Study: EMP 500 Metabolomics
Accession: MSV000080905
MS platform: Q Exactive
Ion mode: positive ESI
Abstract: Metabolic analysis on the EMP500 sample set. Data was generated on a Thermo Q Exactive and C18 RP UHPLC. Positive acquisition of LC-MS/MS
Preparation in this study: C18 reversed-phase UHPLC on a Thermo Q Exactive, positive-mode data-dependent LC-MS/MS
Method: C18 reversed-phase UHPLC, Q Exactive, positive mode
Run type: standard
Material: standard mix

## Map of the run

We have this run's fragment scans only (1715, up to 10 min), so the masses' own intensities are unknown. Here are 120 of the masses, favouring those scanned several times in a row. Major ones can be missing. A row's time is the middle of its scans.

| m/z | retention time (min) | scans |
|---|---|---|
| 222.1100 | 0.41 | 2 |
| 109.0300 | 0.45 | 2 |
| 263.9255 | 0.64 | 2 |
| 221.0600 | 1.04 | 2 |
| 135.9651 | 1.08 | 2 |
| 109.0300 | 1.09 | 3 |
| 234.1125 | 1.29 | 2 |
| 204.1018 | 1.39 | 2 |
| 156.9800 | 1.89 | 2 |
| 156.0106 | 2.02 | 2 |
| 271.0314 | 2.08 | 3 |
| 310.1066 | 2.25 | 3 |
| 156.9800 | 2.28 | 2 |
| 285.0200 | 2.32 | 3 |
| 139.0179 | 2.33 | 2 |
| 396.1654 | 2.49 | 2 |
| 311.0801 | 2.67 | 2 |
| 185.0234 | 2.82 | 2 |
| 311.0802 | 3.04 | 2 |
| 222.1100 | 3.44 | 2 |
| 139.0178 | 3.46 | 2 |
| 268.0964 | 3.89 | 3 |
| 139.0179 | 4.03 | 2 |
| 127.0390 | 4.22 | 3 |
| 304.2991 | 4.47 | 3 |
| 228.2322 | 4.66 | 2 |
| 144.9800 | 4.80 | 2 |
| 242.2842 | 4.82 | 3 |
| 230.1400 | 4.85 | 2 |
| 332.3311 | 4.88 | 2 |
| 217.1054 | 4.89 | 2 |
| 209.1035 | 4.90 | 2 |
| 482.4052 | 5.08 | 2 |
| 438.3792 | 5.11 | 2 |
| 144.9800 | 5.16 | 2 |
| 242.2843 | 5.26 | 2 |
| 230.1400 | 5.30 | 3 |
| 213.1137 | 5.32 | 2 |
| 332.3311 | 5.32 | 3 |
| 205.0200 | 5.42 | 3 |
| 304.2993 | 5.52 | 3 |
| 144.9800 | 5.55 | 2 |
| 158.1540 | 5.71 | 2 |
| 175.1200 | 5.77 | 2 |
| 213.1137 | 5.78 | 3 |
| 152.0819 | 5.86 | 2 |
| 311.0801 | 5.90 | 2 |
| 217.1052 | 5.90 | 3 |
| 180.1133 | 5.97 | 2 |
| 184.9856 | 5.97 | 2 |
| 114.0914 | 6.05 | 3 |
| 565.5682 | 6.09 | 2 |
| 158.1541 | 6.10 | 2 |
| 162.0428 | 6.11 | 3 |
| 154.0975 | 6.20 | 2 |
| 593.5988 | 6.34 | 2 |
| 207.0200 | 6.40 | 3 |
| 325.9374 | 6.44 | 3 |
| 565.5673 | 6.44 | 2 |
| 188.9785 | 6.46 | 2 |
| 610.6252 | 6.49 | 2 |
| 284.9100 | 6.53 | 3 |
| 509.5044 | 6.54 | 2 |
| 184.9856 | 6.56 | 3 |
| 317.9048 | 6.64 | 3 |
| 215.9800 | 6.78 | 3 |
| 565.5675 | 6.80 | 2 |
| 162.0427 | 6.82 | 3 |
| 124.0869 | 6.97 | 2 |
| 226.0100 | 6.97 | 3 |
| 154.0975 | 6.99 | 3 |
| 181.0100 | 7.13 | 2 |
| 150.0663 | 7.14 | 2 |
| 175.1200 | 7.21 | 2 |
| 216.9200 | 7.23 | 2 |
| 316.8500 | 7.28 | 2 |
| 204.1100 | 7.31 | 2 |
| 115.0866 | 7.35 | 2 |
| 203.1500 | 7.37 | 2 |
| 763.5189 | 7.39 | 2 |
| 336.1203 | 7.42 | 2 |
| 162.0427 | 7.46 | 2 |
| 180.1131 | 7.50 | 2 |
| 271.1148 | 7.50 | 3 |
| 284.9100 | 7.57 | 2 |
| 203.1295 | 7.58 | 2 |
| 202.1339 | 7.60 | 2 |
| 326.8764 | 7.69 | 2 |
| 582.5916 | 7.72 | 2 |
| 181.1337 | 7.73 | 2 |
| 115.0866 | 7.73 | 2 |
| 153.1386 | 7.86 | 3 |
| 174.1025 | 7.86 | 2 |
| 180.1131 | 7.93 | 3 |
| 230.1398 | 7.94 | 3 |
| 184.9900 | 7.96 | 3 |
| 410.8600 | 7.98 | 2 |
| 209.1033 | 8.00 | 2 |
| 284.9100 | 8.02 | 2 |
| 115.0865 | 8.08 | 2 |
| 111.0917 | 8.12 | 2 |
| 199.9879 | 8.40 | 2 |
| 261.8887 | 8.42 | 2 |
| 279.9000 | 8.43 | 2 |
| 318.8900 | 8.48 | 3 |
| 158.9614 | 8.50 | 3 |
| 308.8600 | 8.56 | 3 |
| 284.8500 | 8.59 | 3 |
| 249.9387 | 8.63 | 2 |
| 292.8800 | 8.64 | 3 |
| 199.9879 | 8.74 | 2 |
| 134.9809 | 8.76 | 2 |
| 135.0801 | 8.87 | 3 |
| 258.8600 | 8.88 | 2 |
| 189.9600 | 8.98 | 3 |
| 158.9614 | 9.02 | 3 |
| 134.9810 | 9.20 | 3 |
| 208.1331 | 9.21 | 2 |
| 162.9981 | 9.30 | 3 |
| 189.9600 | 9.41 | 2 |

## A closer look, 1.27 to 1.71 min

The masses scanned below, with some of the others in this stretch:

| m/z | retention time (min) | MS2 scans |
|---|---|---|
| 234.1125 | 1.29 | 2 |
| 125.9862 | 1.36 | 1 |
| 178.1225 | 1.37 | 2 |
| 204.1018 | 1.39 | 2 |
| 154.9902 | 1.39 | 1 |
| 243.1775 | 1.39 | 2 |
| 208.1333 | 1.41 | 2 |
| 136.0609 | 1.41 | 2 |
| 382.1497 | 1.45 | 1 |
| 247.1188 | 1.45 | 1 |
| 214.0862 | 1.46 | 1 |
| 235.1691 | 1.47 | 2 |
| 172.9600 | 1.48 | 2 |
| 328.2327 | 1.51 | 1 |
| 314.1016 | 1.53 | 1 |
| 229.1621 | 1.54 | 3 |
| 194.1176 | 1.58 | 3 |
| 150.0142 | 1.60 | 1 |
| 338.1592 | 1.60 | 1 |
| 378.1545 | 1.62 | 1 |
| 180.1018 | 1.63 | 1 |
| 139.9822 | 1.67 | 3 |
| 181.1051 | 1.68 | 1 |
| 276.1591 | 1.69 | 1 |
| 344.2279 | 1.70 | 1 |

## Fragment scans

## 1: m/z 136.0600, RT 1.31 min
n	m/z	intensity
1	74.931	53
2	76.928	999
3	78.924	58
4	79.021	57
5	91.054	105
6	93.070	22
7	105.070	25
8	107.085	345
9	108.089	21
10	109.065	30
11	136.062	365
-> Best ion formula, uncertain: C4H10NO4+. May be an in-source fragment. Much of the strong signal is not assigned to this ion.

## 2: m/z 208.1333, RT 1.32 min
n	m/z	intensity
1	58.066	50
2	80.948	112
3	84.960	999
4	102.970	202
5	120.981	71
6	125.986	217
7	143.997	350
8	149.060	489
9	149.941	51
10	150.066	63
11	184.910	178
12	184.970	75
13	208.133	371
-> Assigned ions: 149.060 C9H9O2+, 58.066 C3H8N+. Best ion formula, uncertain: C12H18NO2+. Much of the strong signal is not assigned to this ion.

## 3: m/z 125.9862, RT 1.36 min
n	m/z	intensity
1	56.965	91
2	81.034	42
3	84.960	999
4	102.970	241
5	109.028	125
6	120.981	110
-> Probably not a sample metabolite as such: calcium adduct ion, CaC3H4NO2+. Confidence 0.65.

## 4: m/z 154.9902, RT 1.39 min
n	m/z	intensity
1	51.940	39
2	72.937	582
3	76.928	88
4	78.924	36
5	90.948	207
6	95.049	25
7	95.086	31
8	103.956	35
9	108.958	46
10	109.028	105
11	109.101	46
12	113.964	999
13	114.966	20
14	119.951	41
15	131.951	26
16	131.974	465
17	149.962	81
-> Likely inorganic or metal-containing ion. Confidence 0.80.

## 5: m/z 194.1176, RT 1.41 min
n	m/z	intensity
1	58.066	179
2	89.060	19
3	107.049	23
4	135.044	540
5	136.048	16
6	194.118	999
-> Peaks explained: 135.044 C8H7O2+, 107.049 C7H7O+, 58.066 C3H8N+. Likely formula C11H16NO2 ([M]+, ion C11H16NO2+). Confidence 0.88.
Structure candidates for C11H16NO2 [M]+, most likely first: (4-carboxyphenyl)methyl-trimethylazanium, C[N+](C)(C)Cc1ccc(C(=O)O)cc1, p=0.57 | (3-carboxyphenyl)methyl-trimethylazanium, C[N+](C)(C)Cc1cccc(C(=O)O)c1, p=0.06 | other, p=0.37

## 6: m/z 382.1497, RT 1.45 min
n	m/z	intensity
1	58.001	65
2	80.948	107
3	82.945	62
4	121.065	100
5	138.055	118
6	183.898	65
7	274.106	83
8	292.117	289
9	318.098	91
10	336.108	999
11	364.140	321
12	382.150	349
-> Assigned ions: 364.140 C18H22NO7+, 336.108 C16H18NO7+, 318.098 C16H16NO6+, 292.117 C15H18NO5+, 138.055 C7H8NO2+, 121.065 C8H9O+. Likely formula C18H23NO8 ([M+H]+, ion C18H24NO8+). Confidence 0.82.

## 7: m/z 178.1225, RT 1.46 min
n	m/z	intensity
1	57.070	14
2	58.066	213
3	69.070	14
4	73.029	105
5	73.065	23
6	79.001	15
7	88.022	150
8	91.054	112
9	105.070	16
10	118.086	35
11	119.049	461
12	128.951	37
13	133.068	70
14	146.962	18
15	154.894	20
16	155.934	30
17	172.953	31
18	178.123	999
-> Peaks explained: 119.049 C8H7O+, 91.054 C7H7+, 73.065 C4H9O+, 58.066 C3H8N+. Composition C11H16NO+; not identified further. Confidence 1.00.
Structure candidates for C11H16NO [M]+, most likely first: trimethyl(phenacyl)azanium, C[N+](C)(C)CC(=O)c1ccccc1, p=0.40 | (2-formylphenyl)methyl-trimethylazanium, C[N+](C)(C)Cc1ccccc1C=O, p=0.14 | (3-formylphenyl)methyl-trimethylazanium, C[N+](C)(C)Cc1cccc(C=O)c1, p=0.10 | (4-formylphenyl)methyl-trimethylazanium, C[N+](C)(C)Cc1ccc(C=O)cc1, p=0.03 | other, p=0.33

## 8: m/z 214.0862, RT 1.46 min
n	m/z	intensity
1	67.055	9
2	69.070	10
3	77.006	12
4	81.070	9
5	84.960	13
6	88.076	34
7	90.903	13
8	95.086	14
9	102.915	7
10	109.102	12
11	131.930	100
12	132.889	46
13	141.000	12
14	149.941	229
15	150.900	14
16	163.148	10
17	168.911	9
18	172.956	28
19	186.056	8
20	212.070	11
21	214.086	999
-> Likely inorganic or metal-containing ion. A better scan would help confirm this. Confidence 0.78.

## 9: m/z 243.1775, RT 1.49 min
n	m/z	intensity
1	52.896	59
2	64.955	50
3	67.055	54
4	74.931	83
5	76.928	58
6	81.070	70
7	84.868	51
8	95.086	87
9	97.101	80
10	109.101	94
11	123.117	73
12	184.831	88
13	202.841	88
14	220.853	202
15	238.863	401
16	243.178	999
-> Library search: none. No confident formula. Small ions: 123.117 C9H15+, 109.101 C8H13+, 97.101 C7H13+, 95.086 C7H11+, 81.070 C6H9+.

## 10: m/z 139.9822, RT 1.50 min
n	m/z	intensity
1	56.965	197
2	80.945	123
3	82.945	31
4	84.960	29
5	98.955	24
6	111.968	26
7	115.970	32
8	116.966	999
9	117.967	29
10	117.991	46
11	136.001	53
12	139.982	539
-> Likely inorganic or metal-containing ion. Confidence 0.80.

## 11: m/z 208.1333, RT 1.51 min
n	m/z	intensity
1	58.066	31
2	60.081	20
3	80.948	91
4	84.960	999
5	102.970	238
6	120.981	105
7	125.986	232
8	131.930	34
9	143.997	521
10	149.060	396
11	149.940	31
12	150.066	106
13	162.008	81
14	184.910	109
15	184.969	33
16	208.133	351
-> Best ion formula, uncertain: C12H18NO2+. Much of the strong signal is not assigned to this ion.

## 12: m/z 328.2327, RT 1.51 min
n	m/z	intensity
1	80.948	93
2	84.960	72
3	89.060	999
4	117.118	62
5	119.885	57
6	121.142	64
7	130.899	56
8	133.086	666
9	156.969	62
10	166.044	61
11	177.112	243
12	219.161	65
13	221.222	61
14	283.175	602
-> Fragments: 283.175 C12H27O7+, 177.112 C8H17O4+, 133.086 C6H13O3+, 89.060 C4H9O2+. [M+NH4]+ of C14H30O7; best candidate, uncertain: CCOCCOCCOCCOCCOCCOCCO. Confidence 0.61.
Structure candidates for C14H30O7 [M+NH4]+, most likely first: CCOCCOCCOCCOCCOCCOCCO, p=0.61 | other, p=0.39

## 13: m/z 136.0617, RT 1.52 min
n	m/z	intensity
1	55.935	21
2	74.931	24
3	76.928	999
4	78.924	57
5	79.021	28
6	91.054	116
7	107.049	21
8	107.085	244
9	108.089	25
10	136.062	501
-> Best ion formula, uncertain: C5H6N5+. Much of the strong signal is not assigned to this ion.

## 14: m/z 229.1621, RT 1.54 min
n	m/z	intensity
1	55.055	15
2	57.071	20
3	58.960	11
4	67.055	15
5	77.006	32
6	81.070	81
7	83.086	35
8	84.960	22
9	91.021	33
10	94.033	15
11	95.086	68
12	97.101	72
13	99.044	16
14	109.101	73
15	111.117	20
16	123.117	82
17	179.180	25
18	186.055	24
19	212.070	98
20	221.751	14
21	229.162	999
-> Assigned ions: 123.117 C9H15+, 109.101 C8H13+, 97.101 C7H13+, 95.086 C7H11+, 83.086 C6H11+, 81.070 C6H9+. Likely formula C13H24OS ([M+H]+, ion C13H25OS+). Confidence 0.78.

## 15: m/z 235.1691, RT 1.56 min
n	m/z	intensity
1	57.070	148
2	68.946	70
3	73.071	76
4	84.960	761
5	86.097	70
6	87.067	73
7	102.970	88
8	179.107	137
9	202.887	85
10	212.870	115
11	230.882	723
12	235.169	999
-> Fragment formulas: 179.107 C11H15O2+, 57.070 C4H9+. Best ion formula, uncertain: C15H23O2+. Much of the strong signal is not assigned to this ion.

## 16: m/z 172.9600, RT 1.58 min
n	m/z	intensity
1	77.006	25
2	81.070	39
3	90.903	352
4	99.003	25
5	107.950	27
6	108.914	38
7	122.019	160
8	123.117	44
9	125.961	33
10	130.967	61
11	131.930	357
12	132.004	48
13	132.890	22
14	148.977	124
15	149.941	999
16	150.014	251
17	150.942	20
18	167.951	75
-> Likely inorganic or metal-containing ion. Confidence 0.80.

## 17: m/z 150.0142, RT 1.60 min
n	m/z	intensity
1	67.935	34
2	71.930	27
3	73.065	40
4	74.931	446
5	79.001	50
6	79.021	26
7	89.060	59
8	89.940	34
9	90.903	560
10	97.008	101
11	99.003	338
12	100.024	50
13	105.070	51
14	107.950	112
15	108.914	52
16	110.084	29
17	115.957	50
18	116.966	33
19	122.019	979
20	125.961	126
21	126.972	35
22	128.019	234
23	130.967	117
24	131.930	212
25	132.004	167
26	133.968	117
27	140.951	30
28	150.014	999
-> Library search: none. No confident formula. Neutral losses: H2O to 132.004, CO to 122.019.

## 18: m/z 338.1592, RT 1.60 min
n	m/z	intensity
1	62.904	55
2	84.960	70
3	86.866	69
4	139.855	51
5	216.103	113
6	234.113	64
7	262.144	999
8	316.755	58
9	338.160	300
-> Assigned ions: 262.144 C15H20NO3+, 216.103 C13H14NO2+. Best ion formula, uncertain: C17H24NO6+. Confidence 0.83.

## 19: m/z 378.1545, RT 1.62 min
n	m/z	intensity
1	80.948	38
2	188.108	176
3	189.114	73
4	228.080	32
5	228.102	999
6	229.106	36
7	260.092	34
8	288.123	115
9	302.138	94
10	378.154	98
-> Best ion formula, uncertain: C19H24NO7+. Another ion of the same compound would help confirm this. Confidence 0.53.

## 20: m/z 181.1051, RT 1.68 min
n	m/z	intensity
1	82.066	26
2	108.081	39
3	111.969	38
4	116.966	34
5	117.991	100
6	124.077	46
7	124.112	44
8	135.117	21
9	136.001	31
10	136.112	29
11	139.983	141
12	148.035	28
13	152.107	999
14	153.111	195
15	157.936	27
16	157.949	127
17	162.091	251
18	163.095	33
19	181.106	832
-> [M+H]+ of C10H13NO2, probably fusaric acid, CCCCc1ccc(C(=O)O)nc1. What was isolated is the M+1 isotope of that ion. Confidence 0.72.

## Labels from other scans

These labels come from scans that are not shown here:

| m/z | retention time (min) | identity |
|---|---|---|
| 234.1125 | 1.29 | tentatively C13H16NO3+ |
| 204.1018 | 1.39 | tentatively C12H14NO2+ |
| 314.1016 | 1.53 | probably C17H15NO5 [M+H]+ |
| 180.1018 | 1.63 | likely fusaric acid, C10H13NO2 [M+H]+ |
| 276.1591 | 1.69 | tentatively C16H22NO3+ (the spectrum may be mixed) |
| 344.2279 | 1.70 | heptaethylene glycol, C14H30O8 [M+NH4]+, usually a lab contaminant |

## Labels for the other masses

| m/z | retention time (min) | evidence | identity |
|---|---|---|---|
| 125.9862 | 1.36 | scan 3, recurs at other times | probably a calcium adduct ion (perhaps background, or a peak's tail) |
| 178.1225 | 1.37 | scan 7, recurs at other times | C11H16NO+ (perhaps background, or a peak's tail) |
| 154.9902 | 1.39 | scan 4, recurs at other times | probably an inorganic or metal-containing ion (perhaps background, or a peak's tail) |
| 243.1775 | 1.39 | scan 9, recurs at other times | no label (perhaps background, or a peak's tail) |
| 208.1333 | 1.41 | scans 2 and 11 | tentatively C12H18NO2+ (the spectrum may be mixed) |
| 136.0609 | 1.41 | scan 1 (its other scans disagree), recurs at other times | tentatively C4H10NO4+ (the spectrum may be mixed) (perhaps background, or a peak's tail) |
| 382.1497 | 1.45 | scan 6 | probably C18H23NO8 [M+H]+ |
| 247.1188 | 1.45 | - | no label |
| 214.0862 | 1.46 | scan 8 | probably an inorganic or metal-containing ion |
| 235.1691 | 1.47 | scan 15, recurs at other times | tentatively C15H23O2+ (the spectrum may be mixed) (perhaps background, or a peak's tail) |
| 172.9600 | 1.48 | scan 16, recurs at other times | probably an inorganic or metal-containing ion (perhaps background, or a peak's tail) |
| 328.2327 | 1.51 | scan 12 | tentatively CCOCCOCCOCCOCCOCCOCCO, C14H30O7 [M+NH4]+, usually a lab contaminant |
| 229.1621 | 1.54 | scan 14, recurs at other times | probably C13H24OS [M+H]+ (perhaps background, or a peak's tail) |
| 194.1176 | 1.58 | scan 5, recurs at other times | probably C11H16NO2 [M]+ (perhaps background, or a peak's tail) |
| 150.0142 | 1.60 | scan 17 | no label |
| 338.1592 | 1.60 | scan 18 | tentatively C17H24NO6+ |
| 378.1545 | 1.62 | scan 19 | tentatively C19H24NO7+ |
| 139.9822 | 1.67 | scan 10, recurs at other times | probably an inorganic or metal-containing ion (perhaps background, or a peak's tail) |
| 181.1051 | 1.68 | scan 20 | perhaps an isotope peak of C10H14NO2+ |